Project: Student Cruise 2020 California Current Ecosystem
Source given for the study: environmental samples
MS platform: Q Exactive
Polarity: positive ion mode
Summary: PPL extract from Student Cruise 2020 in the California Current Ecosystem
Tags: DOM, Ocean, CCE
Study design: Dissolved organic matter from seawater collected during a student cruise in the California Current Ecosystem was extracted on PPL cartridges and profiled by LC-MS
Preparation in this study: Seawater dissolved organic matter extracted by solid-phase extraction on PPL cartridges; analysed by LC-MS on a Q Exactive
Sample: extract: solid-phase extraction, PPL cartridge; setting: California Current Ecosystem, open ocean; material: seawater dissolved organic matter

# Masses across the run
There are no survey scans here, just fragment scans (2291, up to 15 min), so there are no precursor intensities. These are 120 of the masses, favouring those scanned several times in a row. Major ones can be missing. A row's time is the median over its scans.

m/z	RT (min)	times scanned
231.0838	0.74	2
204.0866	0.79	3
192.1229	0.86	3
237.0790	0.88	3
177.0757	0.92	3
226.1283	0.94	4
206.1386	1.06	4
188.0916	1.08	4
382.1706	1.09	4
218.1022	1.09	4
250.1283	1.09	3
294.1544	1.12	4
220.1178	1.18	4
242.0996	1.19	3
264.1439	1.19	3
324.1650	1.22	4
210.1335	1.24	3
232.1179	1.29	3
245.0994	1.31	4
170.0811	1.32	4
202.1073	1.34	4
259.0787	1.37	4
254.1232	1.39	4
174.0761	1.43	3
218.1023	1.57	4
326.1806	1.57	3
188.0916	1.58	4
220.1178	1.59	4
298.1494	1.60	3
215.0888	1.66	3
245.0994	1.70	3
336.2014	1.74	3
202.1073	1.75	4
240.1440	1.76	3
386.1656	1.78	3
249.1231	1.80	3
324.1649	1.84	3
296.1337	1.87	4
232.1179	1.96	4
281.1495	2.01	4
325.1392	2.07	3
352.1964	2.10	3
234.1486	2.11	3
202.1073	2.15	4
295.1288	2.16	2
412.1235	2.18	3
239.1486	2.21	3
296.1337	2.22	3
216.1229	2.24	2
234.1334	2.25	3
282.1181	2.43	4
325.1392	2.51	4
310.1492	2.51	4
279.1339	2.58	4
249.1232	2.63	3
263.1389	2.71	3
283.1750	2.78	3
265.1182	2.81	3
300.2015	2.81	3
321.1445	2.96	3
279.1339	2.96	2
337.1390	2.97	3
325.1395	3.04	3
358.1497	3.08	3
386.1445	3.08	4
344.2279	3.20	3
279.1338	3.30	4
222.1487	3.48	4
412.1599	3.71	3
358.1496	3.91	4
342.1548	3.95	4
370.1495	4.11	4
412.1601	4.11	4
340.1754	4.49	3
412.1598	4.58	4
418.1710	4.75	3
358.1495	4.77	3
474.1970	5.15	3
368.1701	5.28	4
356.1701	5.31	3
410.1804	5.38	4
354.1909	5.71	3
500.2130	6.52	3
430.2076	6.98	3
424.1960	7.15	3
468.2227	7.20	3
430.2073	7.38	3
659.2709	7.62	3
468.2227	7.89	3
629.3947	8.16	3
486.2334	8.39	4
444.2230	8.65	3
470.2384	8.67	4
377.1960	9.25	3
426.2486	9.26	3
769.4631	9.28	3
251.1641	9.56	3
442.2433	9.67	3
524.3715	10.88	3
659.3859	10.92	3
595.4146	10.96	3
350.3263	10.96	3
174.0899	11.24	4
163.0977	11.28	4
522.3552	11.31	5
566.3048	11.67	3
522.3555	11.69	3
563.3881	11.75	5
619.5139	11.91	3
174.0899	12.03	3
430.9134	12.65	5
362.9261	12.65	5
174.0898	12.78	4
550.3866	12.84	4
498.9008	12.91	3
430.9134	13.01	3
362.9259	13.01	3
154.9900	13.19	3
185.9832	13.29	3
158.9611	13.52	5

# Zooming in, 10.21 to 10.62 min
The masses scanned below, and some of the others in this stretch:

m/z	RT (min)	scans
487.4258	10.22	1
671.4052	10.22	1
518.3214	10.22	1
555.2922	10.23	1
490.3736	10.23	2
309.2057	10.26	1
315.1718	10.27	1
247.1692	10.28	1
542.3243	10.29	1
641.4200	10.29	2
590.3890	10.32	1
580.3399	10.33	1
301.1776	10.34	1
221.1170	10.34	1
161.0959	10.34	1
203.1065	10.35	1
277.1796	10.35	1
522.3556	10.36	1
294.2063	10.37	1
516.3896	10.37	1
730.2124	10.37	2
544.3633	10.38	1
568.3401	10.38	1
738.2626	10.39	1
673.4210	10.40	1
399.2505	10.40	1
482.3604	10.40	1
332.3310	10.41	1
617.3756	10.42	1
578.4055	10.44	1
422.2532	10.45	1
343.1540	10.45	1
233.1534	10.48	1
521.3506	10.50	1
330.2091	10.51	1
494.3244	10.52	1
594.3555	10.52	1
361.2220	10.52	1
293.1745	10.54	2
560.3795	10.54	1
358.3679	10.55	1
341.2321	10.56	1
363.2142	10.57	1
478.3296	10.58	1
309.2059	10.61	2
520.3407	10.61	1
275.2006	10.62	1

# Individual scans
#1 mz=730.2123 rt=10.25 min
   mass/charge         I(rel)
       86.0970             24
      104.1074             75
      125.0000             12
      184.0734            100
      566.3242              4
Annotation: Low-mass fragments fit 104.1074 C5H14NO+, 86.0970 C5H12N+.

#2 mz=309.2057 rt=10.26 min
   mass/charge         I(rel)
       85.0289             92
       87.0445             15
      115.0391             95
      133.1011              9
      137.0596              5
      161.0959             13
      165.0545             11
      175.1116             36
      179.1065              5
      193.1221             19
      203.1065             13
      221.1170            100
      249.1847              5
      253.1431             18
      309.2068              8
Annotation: Likely formula C18H28O4 ([M+H]+, ion C18H29O4+). Confidence 0.84.
Peak formulas, by exact mass: 309.2068 = C18H29O4+ (precursor) | 249.1847 = C16H25O2+ loss of C2H4O2 | 221.1170 = C13H17O3+ loss of C5H12O | 193.1221 = C12H17O2+ | 179.1065 = C11H15O2+ | 175.1116 = C12H15O+ | 165.0545 = C9H9O3+ | 161.0959 = C11H13O+ | 137.0596 = C8H9O2+ | 133.1011 = C10H13+ | 115.0391 = C5H7O3+ | 87.0445 = C4H7O2+ | 85.0289 = C4H5O2+

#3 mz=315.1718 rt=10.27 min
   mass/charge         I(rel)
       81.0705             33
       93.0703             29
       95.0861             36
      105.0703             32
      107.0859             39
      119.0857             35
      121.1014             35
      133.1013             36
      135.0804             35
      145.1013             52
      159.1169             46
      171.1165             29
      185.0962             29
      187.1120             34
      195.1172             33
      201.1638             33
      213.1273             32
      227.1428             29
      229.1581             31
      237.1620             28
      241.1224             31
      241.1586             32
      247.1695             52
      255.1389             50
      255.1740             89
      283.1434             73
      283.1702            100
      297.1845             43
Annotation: Best ion formula, uncertain: C18H28KO2+. Another ion of the same compound would help confirm this. Confidence 0.52.
Peak formulas, by exact mass: 247.1695 = C16H23O2+ loss of C2H5K | 201.1638 = C15H21+ | 187.1120 = C13H15O+ | 171.1165 = C13H15+ | 159.1169 = C12H15+ | 145.1013 = C11H13+ | 135.0804 = C9H11O+ | 133.1013 = C10H13+ | 121.1014 = C9H13+ | 119.0857 = C9H11+ | 107.0859 = C8H11+ | 105.0703 = C8H9+ | 95.0861 = C7H11+ | 93.0703 = C7H9+ | 81.0705 = C6H9+

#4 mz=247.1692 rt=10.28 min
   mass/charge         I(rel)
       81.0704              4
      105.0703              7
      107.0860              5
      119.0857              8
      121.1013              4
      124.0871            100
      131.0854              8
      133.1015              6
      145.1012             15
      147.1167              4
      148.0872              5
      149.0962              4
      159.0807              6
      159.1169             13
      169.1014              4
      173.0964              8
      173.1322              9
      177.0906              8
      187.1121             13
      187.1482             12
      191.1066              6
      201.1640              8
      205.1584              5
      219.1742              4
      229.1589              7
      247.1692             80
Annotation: The ion is C16H23O2+.

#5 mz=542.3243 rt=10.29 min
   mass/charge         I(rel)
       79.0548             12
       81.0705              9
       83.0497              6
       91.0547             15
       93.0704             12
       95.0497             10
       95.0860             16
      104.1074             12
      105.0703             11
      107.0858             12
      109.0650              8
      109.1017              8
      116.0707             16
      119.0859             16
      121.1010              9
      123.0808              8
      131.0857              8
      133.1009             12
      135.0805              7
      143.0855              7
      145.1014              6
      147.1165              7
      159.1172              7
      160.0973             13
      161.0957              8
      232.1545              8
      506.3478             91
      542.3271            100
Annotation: Low-mass fragments fit 160.0973 C7H14NO3+, 159.1172 C12H15+, 145.1014 C11H13+, 143.0855 C11H11+, 135.0805 C9H11O+, 131.0857 C10H11+, 123.0808 C8H11O+, 121.1010 C9H13+, 119.0859 C9H11+, 116.0707 C5H10NO2+, 109.1017 C8H13+, 109.0650 C7H9O+, 107.0858 C8H11+, 105.0703 C8H9+, 104.1074 C5H14NO+, 95.0860 C7H11+, 95.0497 C6H7O+, 93.0704 C7H9+, 91.0547 C7H7+, 83.0497 C5H7O+, 81.0705 C6H9+, 79.0548 C6H7+.

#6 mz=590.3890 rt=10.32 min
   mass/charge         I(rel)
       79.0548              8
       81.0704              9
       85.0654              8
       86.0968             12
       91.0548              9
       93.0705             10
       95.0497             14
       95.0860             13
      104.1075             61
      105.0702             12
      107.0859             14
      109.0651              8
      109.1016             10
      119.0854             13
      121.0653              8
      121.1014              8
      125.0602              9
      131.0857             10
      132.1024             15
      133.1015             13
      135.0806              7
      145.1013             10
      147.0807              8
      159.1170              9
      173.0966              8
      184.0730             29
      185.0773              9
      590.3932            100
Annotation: Low-mass fragments fit 159.1170 C12H15+, 145.1013 C11H13+, 135.0806 C9H11O+, 133.1015 C10H13+, 132.1024 C6H14NO2+, 131.0857 C10H11+, 125.0602 C7H9O2+, 121.1014 C9H13+, 121.0653 C8H9O+, 119.0854 C9H11+, 109.1016 C8H13+, 109.0651 C7H9O+, 107.0859 C8H11+, 105.0702 C8H9+, 104.1075 C5H14NO+, 95.0860 C7H11+, 95.0497 C6H7O+, 93.0705 C7H9+, 91.0548 C7H7+, 86.0968 C5H12N+, 85.0654 C5H9O+, 81.0704 C6H9+, 79.0548 C6H7+.

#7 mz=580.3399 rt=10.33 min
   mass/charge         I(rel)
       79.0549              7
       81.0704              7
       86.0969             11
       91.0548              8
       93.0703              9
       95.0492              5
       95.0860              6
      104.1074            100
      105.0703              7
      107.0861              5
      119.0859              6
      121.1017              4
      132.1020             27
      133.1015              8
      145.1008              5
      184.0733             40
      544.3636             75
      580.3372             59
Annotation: Low-mass fragments fit 133.1015 C10H13+, 132.1020 C6H14NO2+, 119.0859 C9H11+, 105.0703 C8H9+, 104.1074 C5H14NO+, 95.0860 C7H11+, 93.0703 C7H9+, 91.0548 C7H7+, 86.0969 C5H12N+, 81.0704 C6H9+, 79.0549 C6H7+.

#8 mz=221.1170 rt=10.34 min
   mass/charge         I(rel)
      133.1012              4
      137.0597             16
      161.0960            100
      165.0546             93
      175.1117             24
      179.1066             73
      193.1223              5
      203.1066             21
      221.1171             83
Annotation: Likely formula C13H16O3 ([M+H]+, ion C13H17O3+). Confidence 0.82.
Ranked candidates for C13H16O3 [M+H]+: CC(=O)C=CC12OC1(C)C=CC(=O)C2(C)C (29%) | 7-tert-butyl-1-oxaspiro[4.5]deca-6,9-diene-2,8-dione, CC(C)(C)C1=CC2(C=CC1=O)CCC(=O)O2 (5%) | none of these (66%)
Peak formulas, by exact mass: 221.1171 = C13H17O3+ (precursor) | 203.1066 = C13H15O2+ loss of H2O | 193.1223 = C12H17O2+ loss of CO | 179.1066 = C11H15O2+ loss of C2H2O | 175.1117 = C12H15O+ loss of CH2O2 | 165.0546 = C9H9O3+ loss of C4H8 | 161.0960 = C11H13O+ loss of C2H4O2 | 137.0597 = C8H9O2+ loss of C5H8O | 133.1012 = C10H13+ loss of C3H4O3

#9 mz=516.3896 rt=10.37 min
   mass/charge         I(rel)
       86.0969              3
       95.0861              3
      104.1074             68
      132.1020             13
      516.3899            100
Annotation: [M+H]+ of C28H53NO7; a weak lead is LDGCC 18:1, CCCCCCCCC=CCCCCCCCC(=O)OCC(O)COC(OCC[N+](C)(C)C)C(=O)[O-] or something close to it. This scan alone may not settle the call. Confidence 0.59.
Peak formulas, by exact mass: 516.3899 = C28H54NO7+ (precursor) | 132.1020 = C6H14NO2+ | 104.1074 = C5H14NO+ | 95.0861 = C7H11+ | 86.0969 = C5H12N+

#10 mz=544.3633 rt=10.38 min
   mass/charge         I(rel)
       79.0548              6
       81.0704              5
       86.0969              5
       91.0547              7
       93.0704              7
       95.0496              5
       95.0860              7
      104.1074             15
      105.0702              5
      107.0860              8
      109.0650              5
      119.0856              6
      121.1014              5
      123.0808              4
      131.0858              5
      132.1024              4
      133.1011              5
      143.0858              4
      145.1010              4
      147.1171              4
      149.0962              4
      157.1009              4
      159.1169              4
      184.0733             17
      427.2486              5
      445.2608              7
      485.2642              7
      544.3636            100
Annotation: Formula candidates: C32H50NO6+, score 0.88. Assuming C32H50NO6+: peaks explained: 445.2608 C26H37O6+, 427.2486 C26H35O5+, 159.1169 C12H15+, 157.1009 C12H13+, 149.0962 C10H13O+, 147.1171 C11H15+, 145.1010 C11H13+, 143.0858 C11H11+, 133.1011 C10H13+, 131.0858 C10H11+, 123.0808 C8H11O+, 121.1014 C9H13+, 119.0856 C9H11+, 109.0650 C7H9O+, 107.0860 C8H11+, 105.0702 C8H9+, 95.0860 C7H11+, 95.0496 C6H7O+, 93.0704 C7H9+, 91.0547 C7H7+, 81.0704 C6H9+, 79.0548 C6H7+.

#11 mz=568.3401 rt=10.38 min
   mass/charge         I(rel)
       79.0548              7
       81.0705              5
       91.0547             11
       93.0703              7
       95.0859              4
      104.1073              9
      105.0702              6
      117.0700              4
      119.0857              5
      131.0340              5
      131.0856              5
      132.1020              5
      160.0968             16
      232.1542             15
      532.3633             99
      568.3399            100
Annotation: Low-mass fragments fit 160.0968 C7H14NO3+, 132.1020 C6H14NO2+, 105.0702 C8H9+, 104.1073 C5H14NO+, 93.0703 C7H9+, 91.0547 C7H7+, 79.0548 C6H7+.

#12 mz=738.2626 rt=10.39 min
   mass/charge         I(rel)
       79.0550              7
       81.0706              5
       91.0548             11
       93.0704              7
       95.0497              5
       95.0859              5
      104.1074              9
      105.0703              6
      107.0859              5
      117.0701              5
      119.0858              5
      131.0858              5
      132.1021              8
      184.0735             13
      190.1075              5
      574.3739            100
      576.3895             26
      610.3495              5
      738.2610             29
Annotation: Low-mass fragments fit 132.1021 C6H14NO2+, 105.0703 C8H9+, 104.1074 C5H14NO+, 93.0704 C7H9+, 91.0548 C7H7+.

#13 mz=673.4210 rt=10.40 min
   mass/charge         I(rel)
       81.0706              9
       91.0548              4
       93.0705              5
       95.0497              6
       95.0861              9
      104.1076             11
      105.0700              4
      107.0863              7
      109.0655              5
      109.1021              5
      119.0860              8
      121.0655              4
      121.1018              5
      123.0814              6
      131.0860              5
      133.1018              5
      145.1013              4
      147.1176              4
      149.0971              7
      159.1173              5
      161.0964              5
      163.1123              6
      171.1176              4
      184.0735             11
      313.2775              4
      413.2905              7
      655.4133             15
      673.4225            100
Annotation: Neutral losses: H2O to 655.4133. Formula candidates: C41H57N2O6+, score 0.69. Top candidate: [M+H]+ of C41H56N2O6. Assuming C41H57N2O6+: peaks explained: 655.4133 C41H55N2O5+, 413.2905 C23H41O6+, 171.1176 C13H15+, 163.1123 C11H15O+, 161.0964 C11H13O+, 159.1173 C12H15+, 149.0971 C10H13O+, 147.1176 C11H15+, 145.1013 C11H13+, 133.1018 C10H13+, 131.0860 C10H11+, 123.0814 C8H11O+, 121.1018 C9H13+, 121.0655 C8H9O+, 119.0860 C9H11+, 109.1021 C8H13+, 109.0655 C7H9O+, 107.0863 C8H11+, 105.0700 C8H9+, 104.1076 C5H14NO+, 95.0861 C7H11+, 95.0497 C6H7O+, 93.0705 C7H9+, 91.0548 C7H7+, 81.0706 C6H9+.

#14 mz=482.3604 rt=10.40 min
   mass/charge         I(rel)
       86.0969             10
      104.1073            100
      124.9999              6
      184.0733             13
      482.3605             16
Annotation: Likely the lipid LPC O-16:0 (C24H52NO6P, [M+H]+). Confidence 0.84.
Peak formulas, by exact mass: 482.3605 = C24H53NO6P+ (precursor) | 184.0733 = C5H15NO4P+ | 124.9999 = C2H6O4P+ | 104.1073 = C5H14NO+ | 86.0969 = C5H12N+

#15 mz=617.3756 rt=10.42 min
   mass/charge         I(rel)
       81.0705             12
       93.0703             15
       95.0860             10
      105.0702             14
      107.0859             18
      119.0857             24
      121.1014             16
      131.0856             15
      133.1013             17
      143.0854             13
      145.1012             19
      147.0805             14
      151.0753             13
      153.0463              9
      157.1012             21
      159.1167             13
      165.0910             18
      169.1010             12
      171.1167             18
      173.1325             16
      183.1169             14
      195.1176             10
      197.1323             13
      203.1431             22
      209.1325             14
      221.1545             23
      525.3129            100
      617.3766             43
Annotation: Low-mass fragments fit 173.1325 C13H17+, 157.1012 C12H13+, 147.0805 C10H11O+, 145.1012 C11H13+, 143.0854 C11H11+, 133.1013 C10H13+, 131.0856 C10H11+, 121.1014 C9H13+, 119.0857 C9H11+, 107.0859 C8H11+, 105.0702 C8H9+, 95.0860 C7H11+, 93.0703 C7H9+, 81.0705 C6H9+.

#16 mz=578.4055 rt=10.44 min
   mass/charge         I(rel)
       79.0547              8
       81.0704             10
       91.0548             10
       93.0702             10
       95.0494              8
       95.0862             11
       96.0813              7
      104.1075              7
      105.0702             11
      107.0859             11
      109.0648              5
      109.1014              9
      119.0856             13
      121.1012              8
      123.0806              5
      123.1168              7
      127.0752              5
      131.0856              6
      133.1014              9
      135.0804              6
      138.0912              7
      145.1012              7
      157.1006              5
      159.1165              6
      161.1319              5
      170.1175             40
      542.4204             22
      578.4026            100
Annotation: Low-mass fragments fit 145.1012 C11H13+, 135.0804 C9H11O+, 133.1014 C10H13+, 131.0856 C10H11+, 123.1168 C9H15+, 123.0806 C8H11O+, 121.1012 C9H13+, 119.0856 C9H11+, 109.1014 C8H13+, 109.0648 C7H9O+, 107.0859 C8H11+, 105.0702 C8H9+, 104.1075 C5H14NO+, 96.0813 C6H10N+, 95.0862 C7H11+, 95.0494 C6H7O+, 93.0702 C7H9+, 91.0548 C7H7+, 81.0704 C6H9+, 79.0547 C6H7+.

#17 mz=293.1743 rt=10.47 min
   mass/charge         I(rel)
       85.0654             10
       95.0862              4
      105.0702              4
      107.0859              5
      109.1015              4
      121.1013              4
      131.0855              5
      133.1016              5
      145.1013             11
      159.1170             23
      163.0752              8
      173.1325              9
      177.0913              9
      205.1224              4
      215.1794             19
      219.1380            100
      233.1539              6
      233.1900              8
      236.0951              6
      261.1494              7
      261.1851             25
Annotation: Formula candidates: C17H25O4+, score 0.79. Assuming C17H25O4+: fragment formulas: 261.1494 C16H21O3+, 233.1539 C15H21O2+, 219.1380 C14H19O2+, 215.1794 C16H23+, 205.1224 C13H17O2+, 177.0913 C11H13O2+, 173.1325 C13H17+, 163.0752 C10H11O2+, 159.1170 C12H15+, 145.1013 C11H13+, 133.1016 C10H13+, 131.0855 C10H11+, 121.1013 C9H13+, 109.1015 C8H13+, 107.0859 C8H11+, 105.0702 C8H9+, 95.0862 C7H11+, 85.0654 C5H9O+. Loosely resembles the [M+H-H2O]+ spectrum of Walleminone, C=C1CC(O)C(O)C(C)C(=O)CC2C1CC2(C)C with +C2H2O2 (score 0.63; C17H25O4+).

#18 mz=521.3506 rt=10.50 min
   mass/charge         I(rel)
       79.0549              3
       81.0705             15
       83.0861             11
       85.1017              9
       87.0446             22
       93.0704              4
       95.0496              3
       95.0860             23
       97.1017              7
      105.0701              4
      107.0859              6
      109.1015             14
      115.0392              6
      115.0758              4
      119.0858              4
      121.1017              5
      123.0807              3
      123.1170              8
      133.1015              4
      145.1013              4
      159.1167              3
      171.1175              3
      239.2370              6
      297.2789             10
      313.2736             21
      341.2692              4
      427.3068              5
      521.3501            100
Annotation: Low-mass fragments fit 171.1175 C13H15+, 145.1013 C11H13+, 133.1015 C10H13+, 123.1170 C9H15+, 123.0807 C8H11O+, 121.1017 C9H13+, 119.0858 C9H11+, 115.0758 C6H11O2+, 115.0392 C5H7O3+, 109.1015 C8H13+, 107.0859 C8H11+, 105.0701 C8H9+, 97.1017 C7H13+, 95.0860 C7H11+, 95.0496 C6H7O+, 93.0704 C7H9+, 87.0446 C4H7O2+, 85.1017 C6H13+, 83.0861 C6H11+, 81.0705 C6H9+, 79.0549 C6H7+. Formula candidates: C27H53O7S+, score 0.26.

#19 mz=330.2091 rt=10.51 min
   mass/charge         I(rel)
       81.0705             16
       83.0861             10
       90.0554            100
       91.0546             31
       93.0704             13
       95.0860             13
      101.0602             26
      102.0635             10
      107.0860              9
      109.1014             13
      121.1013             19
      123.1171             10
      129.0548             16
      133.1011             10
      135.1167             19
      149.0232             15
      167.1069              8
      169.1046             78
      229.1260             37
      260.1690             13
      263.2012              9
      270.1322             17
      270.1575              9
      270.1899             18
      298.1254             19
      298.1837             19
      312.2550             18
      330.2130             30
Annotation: Likely formula C17H31NO3S ([M+H]+, ion C17H32NO3S+). This scan alone may not settle the call. Confidence 0.83.
Peak formulas, by exact mass: 330.2130 = C17H32NO3S+ (precursor) | 298.1837 = C16H28NO2S+ loss of CH4O | 270.1899 = C15H28NOS+ loss of C2H4O2 | 263.2012 = C17H27O2+ | 260.1690 = C13H26NO2S+ loss of C4H6O | 229.1260 = C12H21O2S+ | 169.1046 = C10H17S+ | 167.1069 = C10H15O2+ | 135.1167 = C10H15+ | 133.1011 = C10H13+ | 129.0548 = C6H9O3+ | 123.1171 = C9H15+ | 121.1013 = C9H13+ | 109.1014 = C8H13+ | 107.0860 = C8H11+ | 101.0602 = C5H9O2+ | 95.0860 = C7H11+ | 93.0704 = C7H9+ | 91.0546 = C7H7+ | 90.0554 = C3H8NO2+ | 83.0861 = C6H11+ | 81.0705 = C6H9+

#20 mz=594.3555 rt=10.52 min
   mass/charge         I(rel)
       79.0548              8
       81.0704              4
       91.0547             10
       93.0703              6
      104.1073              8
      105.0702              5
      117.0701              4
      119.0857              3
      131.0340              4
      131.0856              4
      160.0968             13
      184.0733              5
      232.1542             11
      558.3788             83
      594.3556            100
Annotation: Low-mass fragments fit 160.0968 C7H14NO3+, 105.0702 C8H9+, 104.1073 C5H14NO+, 93.0703 C7H9+, 91.0547 C7H7+, 79.0548 C6H7+.

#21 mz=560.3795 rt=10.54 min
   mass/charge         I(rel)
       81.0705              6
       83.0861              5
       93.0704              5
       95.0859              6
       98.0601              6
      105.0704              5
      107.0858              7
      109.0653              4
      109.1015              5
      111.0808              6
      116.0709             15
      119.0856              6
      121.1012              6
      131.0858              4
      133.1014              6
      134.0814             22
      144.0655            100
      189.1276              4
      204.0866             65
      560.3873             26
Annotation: Formula candidates: C29H54NO9+, score 0.77. Assuming C29H54NO9+: assigned product ions: 204.0866 C8H14NO5+, 189.1276 C13H17O+, 133.1014 C10H13+, 131.0858 C10H11+, 121.1012 C9H13+, 119.0856 C9H11+, 111.0808 C7H11O+, 109.1015 C8H13+, 109.0653 C7H9O+, 107.0858 C8H11+, 105.0704 C8H9+, 95.0859 C7H11+, 93.0704 C7H9+, 83.0861 C6H11+, 81.0705 C6H9+.

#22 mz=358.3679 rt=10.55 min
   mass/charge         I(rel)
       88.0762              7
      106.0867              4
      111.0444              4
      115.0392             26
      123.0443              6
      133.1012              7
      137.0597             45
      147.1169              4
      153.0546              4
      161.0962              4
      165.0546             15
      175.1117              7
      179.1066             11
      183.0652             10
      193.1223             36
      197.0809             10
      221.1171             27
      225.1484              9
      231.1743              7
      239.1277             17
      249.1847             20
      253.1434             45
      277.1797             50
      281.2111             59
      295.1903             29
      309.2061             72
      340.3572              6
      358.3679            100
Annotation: Likely formula C22H44O2 ([M+NH4]+, ion C22H48NO2+). Some main peaks are unassigned, so the spectrum may be mixed.

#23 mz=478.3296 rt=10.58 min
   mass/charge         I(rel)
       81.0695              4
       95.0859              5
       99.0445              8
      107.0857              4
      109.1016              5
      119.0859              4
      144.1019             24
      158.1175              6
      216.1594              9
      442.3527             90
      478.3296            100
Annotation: Low-mass fragments fit 158.1175 C8H16NO2+, 144.1019 C7H14NO2+, 109.1016 C8H13+, 99.0445 C5H7O2+, 95.0859 C7H11+.

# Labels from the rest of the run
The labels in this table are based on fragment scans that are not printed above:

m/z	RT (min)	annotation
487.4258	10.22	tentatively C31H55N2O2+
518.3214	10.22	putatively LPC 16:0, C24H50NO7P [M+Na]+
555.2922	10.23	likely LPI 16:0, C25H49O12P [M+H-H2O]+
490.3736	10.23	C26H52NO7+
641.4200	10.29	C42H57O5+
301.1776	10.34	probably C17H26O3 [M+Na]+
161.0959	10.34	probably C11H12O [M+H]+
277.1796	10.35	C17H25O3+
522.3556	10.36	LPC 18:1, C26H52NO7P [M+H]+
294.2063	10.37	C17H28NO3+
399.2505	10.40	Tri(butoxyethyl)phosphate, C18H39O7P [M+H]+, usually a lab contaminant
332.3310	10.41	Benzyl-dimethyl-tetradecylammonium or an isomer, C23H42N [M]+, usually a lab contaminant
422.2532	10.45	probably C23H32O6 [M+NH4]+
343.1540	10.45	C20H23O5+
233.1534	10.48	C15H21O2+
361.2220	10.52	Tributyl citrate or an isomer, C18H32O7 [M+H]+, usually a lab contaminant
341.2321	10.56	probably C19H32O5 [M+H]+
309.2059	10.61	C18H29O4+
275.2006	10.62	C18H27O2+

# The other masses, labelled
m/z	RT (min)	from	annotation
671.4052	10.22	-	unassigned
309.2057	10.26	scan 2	probably C18H28O4 [M+H]+
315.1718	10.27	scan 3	tentatively C18H28KO2+
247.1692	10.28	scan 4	probably C16H23O2+
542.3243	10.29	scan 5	unassigned
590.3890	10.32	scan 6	unassigned
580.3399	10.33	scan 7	unassigned
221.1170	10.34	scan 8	probably C13H16O3 [M+H]+
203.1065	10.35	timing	probably [M+H-H2O]+ of the molecule that gives 221.1170 (C13H16O3)
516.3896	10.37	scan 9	tentatively LDGCC 18:1 or an isomer, C28H53NO7 [M+H]+
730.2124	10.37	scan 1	unassigned
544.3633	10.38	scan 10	unassigned
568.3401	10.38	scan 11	unassigned
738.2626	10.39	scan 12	unassigned
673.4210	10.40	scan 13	unassigned
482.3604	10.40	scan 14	likely LPC O-16:0, C24H52NO6P [M+H]+
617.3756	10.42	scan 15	unassigned
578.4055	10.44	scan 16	unassigned
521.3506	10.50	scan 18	unassigned
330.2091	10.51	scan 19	probably C17H31NO3S [M+H]+
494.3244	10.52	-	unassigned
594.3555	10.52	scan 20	unassigned
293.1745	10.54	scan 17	unassigned
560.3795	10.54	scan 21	unassigned
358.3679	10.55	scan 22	probably C22H44O2 [M+NH4]+ (the spectrum may be mixed)
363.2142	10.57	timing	probably [M+Na]+ of the molecule that gives 341.2321 (C19H32O5)
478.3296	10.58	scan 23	unassigned
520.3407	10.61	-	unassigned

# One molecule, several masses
- At 10.34 min, 2 masses probably come from one molecule, C13H16O3: 221.1170 [M+H]+ and 203.1065 [M+H-H2O]+.
- At 10.56 min, 2 masses probably come from one molecule, C19H32O5: 341.2321 [M+H]+ and 363.2142 [M+Na]+.